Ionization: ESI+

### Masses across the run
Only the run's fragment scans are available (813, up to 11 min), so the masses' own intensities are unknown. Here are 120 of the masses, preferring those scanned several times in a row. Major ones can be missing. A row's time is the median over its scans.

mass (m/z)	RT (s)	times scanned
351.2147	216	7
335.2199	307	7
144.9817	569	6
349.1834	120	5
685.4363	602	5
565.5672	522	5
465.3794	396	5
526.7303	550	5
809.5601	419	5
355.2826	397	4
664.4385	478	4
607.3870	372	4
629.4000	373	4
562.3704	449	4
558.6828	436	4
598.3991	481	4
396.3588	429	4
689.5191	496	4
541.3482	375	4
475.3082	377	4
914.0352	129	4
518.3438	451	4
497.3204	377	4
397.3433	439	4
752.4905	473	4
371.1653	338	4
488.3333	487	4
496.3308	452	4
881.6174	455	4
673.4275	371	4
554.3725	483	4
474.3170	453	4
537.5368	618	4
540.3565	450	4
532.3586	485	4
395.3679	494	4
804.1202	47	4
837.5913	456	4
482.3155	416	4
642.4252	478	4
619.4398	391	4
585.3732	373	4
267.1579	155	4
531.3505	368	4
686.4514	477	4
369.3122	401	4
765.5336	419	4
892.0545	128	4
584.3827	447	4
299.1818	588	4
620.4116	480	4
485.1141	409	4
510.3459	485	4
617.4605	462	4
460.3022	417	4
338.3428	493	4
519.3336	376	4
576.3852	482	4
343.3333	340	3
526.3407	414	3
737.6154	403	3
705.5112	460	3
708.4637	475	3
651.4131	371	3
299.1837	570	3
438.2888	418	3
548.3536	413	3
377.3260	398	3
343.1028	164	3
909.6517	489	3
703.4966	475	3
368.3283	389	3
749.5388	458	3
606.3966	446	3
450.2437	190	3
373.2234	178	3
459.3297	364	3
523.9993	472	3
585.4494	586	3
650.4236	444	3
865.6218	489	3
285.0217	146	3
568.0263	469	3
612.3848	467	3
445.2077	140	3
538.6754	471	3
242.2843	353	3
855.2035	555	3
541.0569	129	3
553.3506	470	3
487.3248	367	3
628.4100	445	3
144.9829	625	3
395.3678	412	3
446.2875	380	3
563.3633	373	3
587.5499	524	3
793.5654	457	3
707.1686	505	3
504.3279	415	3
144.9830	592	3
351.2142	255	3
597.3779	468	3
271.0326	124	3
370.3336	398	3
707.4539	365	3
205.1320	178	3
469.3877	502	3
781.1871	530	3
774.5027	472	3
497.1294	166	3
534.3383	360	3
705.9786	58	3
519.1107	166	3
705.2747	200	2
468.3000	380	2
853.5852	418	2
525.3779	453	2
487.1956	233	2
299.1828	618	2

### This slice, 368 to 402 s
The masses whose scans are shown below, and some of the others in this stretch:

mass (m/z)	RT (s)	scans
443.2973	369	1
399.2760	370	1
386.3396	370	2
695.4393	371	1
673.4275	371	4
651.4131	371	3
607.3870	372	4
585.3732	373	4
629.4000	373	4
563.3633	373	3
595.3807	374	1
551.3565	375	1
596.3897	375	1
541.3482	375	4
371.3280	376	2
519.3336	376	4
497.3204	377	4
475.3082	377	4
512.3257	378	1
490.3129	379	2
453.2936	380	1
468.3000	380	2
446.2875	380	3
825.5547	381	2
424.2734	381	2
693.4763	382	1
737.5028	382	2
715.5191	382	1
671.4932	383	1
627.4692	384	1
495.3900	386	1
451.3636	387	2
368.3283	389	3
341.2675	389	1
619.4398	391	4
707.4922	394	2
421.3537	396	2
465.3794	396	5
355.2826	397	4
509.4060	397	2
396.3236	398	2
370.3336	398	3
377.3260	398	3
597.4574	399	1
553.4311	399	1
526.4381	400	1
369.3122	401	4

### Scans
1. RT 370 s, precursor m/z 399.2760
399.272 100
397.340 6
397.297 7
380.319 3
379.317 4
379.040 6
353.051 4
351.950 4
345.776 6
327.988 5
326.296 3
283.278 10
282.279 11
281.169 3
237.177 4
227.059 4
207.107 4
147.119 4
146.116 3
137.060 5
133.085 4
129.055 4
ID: Low-mass fragments fit 137.060 C8H9O2+, 133.085 C6H13O3+, 129.055 C6H9O3+. Often a marker: 133.085 (polyethylene glycol unit); isomers are possible.

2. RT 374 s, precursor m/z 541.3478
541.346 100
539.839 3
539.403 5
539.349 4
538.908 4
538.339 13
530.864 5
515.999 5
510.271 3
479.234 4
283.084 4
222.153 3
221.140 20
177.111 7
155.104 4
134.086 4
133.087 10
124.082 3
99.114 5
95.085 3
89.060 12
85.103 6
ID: Low-mass fragments fit 95.085 C7H11+, 89.060 C4H9O2+. Often a marker: 89.060 (polyethylene glycol unit); isomers are possible.

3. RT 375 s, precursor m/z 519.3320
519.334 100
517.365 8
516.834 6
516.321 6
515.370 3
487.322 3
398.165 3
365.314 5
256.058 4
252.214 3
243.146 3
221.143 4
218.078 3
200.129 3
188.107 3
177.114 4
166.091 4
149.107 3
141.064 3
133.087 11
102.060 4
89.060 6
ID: Low-mass fragments fit 149.107 C9H13N2+, 89.060 C4H9O2+. Often a marker: 89.060 (polyethylene glycol unit); isomers are possible.

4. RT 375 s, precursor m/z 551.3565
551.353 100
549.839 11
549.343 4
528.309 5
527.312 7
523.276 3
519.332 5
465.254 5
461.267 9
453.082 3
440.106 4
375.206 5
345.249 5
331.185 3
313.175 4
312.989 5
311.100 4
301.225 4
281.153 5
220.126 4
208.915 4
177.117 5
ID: Tentative composition C29H52NaO8+. Another ion of the same compound would help confirm this.

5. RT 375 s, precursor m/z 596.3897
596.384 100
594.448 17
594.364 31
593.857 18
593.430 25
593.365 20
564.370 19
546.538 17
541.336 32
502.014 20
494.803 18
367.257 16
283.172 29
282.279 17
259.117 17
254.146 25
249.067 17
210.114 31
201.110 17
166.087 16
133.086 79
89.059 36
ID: Low-mass fragments fit 133.086 C6H13O3+. Often a marker: 133.086 (polyethylene glycol unit); isomers are possible.

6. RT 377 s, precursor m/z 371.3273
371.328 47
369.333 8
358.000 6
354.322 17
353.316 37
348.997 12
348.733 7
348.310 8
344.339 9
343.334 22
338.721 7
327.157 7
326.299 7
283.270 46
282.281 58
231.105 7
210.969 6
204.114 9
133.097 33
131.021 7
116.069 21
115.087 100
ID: Tentative composition C21H43N2O3+. A better scan would help confirm this.
Fragment ions: 371.328 = precursor; 353.316 = C21H41N2O2+ loss of H2O; 133.097 = C5H13N2O2+; 115.087 = C5H11N2O+

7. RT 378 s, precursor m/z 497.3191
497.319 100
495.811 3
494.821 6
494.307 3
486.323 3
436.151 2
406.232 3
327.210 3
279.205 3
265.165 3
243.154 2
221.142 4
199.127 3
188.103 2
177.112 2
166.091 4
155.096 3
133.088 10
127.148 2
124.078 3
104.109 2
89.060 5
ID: Low-mass fragments fit 127.148 C9H19+, 89.060 C4H9O2+. Often a marker: 89.060 (polyethylene glycol unit); isomers are possible.

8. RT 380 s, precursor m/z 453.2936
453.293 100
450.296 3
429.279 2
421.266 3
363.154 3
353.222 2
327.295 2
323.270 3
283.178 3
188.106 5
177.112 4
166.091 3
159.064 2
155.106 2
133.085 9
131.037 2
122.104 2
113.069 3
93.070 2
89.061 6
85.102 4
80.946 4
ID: Precursor loses CH4O to 421.266. Low-mass fragments fit 155.106 C9H15O2+, 93.070 C7H9+.

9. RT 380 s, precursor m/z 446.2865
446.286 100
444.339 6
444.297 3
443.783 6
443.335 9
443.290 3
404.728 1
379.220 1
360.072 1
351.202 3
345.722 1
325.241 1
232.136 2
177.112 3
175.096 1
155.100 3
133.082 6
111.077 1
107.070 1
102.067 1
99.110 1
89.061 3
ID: Low-mass fragments fit 107.070 C4H11O3+.

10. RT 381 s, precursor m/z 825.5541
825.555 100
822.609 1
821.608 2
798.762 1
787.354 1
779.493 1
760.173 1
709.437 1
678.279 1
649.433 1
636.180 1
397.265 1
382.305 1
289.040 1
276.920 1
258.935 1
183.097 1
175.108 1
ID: Tentative composition C40H82NaO15+. Another ion of the same compound would help confirm this.

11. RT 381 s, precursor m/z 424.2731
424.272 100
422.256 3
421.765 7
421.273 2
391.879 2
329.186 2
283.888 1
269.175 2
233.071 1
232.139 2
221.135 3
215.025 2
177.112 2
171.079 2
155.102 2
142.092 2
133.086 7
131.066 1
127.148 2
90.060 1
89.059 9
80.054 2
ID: Low-mass fragments fit 133.086 C6H13O3+, 127.148 C9H19+, 89.059 C4H9O2+. Often a marker: 133.086 (polyethylene glycol unit), 89.059 (polyethylene glycol unit); isomers are possible.

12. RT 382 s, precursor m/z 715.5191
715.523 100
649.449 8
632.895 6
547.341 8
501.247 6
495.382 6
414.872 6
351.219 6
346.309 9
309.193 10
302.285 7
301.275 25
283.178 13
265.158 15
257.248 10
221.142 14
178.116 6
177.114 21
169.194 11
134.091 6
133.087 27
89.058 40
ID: Tentative composition C36H75O13+. A better scan would help confirm this.

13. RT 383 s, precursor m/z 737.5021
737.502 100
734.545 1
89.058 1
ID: Tentative composition C36H74NaO13+. A better scan would help confirm this.

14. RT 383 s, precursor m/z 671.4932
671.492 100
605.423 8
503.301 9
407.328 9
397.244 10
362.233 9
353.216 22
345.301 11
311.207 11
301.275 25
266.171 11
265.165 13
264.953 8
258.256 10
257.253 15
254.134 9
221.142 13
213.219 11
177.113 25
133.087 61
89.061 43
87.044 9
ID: Tentative composition C34H71O12+.

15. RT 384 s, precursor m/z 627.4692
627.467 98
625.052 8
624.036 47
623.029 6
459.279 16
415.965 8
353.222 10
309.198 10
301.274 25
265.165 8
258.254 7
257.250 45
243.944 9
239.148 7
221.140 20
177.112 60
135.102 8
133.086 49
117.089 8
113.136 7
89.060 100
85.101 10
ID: Tentatively CCCCCCCCCCCCOCCOCCOCCOCCOCCOCCOCCOCCOCCOCCO or a related isomer (C32H66O11, [M+H]+).
Fragment ions: 627.467 = precursor; 459.279 = C20H43O11+ loss of C12H24; 301.274 = C18H37O3+; 265.165 = C12H25O6+; 239.148 = C10H23O6+; 177.112 = C8H17O4+; 135.102 = C6H15O3+; 133.086 = C6H13O3+; 89.060 = C4H9O2+; 85.101 = C6H13+

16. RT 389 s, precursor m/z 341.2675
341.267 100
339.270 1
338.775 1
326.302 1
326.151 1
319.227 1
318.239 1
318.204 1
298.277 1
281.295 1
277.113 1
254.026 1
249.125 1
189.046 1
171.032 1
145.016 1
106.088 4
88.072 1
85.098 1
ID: Tentative composition C18H38NaO4+. Another ion of the same compound would help confirm this.

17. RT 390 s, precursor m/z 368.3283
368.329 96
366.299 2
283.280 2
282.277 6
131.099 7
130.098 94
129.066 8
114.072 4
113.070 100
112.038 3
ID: Low-mass fragments fit 113.070 C5H9N2O+. Candidate ion formulas, none certain: C21H42N3O2+, score 0.11.

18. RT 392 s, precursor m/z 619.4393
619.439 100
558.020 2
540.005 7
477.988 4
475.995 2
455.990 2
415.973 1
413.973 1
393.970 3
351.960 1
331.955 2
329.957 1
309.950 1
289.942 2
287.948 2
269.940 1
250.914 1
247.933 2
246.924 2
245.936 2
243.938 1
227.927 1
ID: Tentative composition C31H64NaO10+. Another ion of the same compound would help confirm this.

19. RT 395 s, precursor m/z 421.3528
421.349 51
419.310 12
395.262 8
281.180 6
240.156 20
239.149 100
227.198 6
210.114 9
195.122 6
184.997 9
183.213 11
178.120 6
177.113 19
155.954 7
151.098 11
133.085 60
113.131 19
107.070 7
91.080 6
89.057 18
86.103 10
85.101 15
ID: C23H49O6+; most likely C23H48O6 as [M+H]+. No structure assigned. Class: Organooxygen compounds.
Fragment ions: 421.349 = precursor; 239.149 = C10H23O6+ loss of C13H26; 195.122 = C8H19O5+; 113.131 = C8H17+; 107.070 = C4H11O3+; 85.101 = C6H13+

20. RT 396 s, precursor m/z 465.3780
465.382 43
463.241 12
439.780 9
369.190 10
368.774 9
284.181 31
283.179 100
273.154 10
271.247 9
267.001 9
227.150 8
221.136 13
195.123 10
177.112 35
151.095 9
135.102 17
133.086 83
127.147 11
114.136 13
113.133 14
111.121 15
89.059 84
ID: C25H53O7+; most likely C25H52O7 as [M+H]+. No structure assigned.
Ranked candidates for C25H52O7 [M+H]+: CCCCCCCCCCCCCOCCOCCOCCOCCOCCOCCO: 0.39; none of these: 0.61
Fragment ions: 465.382 = precursor; 195.123 = C8H19O5+; 135.102 = C6H15O3+; 127.147 = C9H19+; 113.133 = C8H17+

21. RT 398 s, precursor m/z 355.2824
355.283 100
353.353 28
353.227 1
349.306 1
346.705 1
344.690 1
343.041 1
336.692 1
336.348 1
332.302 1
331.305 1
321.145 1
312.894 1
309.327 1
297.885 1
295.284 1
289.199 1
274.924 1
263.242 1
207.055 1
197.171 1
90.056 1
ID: Tentative composition C21H39O4+. A better scan would help confirm this.

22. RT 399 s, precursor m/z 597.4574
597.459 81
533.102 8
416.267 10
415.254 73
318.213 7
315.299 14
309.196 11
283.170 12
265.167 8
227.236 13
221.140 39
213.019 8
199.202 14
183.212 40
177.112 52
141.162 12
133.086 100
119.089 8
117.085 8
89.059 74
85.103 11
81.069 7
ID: C31H65O10+; most likely C31H64O10 as [M+H]+. No structure assigned. Class: Organooxygen compounds.
Ranked candidates for C31H64O10 [M+H]+: CCCCCCCCCCCCCOCCOCCOCCOCCOCCOCCOCCOCCOCCO: 0.21; none of these: 0.79
Fragment ions: 597.459 = precursor; 415.254 = C18H39O10+ loss of C13H26; 283.170 = C19H23O2+; 227.236 = C15H31O+; 177.112 = C8H17O4+; 133.086 = C6H13O3+; 89.059 = C4H9O2+; 81.069 = C6H9+

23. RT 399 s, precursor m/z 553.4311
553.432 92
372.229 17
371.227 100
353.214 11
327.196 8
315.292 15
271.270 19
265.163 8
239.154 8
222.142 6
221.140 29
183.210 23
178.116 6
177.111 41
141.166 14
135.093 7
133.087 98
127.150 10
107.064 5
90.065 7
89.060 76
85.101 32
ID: C29H61O9+; most likely C29H60O9 as [M+H]+. No structure assigned. A better scan would help confirm this.
Fragment ions: 553.432 = precursor; 371.227 = C16H35O9+ loss of C13H26; 265.163 = C12H25O6+; 183.210 = C13H27+; 177.111 = C8H17O4+; 89.060 = C4H9O2+; 85.101 = C6H13+

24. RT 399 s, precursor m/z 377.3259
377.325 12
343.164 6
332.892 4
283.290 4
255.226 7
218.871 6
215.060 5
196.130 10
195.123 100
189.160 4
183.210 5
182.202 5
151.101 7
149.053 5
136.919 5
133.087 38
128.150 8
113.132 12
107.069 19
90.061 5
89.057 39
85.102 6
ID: C21H45O5+; most likely C21H44O5 as [M+H]+. No structure assigned. A better scan would help confirm this.
Ranked candidates for C21H44O5 [M+H]+: 2-[2-[2-(2-tridecoxyethoxy)ethoxy]ethoxy]ethanol, CCCCCCCCCCCCCOCCOCCOCCOCCO: 0.10; none of these: 0.90
Fragment ions: 377.325 = precursor; 195.123 = C8H19O5+ loss of C13H26; 183.210 = C13H27+ loss of C8H18O5; 113.132 = C8H17+; 107.069 = C4H11O3+; 85.102 = C6H13+

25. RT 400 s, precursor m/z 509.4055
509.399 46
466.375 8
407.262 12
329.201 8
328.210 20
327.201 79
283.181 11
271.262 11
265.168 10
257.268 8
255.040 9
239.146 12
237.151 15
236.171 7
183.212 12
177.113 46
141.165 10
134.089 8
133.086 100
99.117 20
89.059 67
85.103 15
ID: C27H57O8+; most likely C27H56O8 as [M+H]+. No structure assigned. A better scan would help confirm this.
Ranked candidates for C27H56O8 [M+H]+: CCCCCCCCCCCCCOCCOCCOCCOCCOCCOCCOCCO: 0.10; CC(C)CCCCCCCCCCOCCOCCOCCOCCOCCOCCOCCO: 0.03; none of these: 0.87
Fragment ions: 509.399 = precursor; 327.201 = C14H31O8+ loss of C13H26; 271.262 = C17H35O2+; 99.117 = C7H15+

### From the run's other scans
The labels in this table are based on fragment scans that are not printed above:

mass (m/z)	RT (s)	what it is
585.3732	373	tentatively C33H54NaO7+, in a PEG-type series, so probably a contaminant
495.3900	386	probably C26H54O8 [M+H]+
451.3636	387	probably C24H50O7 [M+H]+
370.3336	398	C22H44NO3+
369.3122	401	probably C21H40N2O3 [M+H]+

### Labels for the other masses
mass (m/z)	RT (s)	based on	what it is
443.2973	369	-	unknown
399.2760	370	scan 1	unknown
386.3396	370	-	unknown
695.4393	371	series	likely a PEG-type polymer or detergent, in a series with steps of C2H4O
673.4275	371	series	likely a PEG-type polymer or detergent, in a series with steps of C2H4O
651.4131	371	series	likely a PEG-type polymer or detergent, in a series with steps of C2H4O
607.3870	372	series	likely a PEG-type polymer or detergent, in a series with steps of C2H4O
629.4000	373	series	likely a PEG-type polymer or detergent, in a series with steps of C2H4O
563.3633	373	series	likely a PEG-type polymer or detergent, in a series with steps of C2H4O
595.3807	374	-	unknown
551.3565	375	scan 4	tentatively C29H52NaO8+
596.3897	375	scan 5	unknown
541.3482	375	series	likely a PEG-type polymer or detergent, in a series with steps of C2H4O
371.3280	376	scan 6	tentatively C21H43N2O3+
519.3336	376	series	likely a PEG-type polymer or detergent, in a series with steps of C2H4O
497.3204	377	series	likely a PEG-type polymer or detergent, in a series with steps of C2H4O
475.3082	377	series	likely a PEG-type polymer or detergent, in a series with steps of C2H4O
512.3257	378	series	likely a PEG-type polymer or detergent, in a series with steps of C2H4O
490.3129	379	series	likely a PEG-type polymer or detergent, in a series with steps of C2H4O
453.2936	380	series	likely a PEG-type polymer or detergent, in a series with steps of C2H4O
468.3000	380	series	likely a PEG-type polymer or detergent, in a series with steps of C2H4O
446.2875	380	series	likely a PEG-type polymer or detergent, in a series with steps of C2H4O
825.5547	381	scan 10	tentatively C40H82NaO15+
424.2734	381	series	likely a PEG-type polymer or detergent, in a series with steps of C2H4O
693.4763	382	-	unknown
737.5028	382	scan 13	tentatively C36H74NaO13+
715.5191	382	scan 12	tentatively C36H75O13+
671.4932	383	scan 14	tentatively C34H71O12+
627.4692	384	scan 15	tentatively CCCCCCCCCCCCOCCOCCOCCOCCOCCOCCOCCOCCOCCOCCO or an isomer, C32H66O11 [M+H]+, usually a lab contaminant
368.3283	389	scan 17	unknown
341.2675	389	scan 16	tentatively C18H38NaO4+
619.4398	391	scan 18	tentatively C31H64NaO10+
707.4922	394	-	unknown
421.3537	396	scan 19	probably C23H48O6 [M+H]+, in a PEG-type series, so probably a contaminant
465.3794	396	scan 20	probably C25H52O7 [M+H]+, in a PEG-type series, so probably a contaminant
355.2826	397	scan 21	tentatively C21H39O4+
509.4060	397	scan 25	probably C27H56O8 [M+H]+, in a PEG-type series, so probably a contaminant
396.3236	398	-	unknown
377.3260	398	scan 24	probably C21H44O5 [M+H]+
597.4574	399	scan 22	probably C31H64O10 [M+H]+, in a PEG-type series, so probably a contaminant
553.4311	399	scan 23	probably C29H60O9 [M+H]+, in a PEG-type series, so probably a contaminant
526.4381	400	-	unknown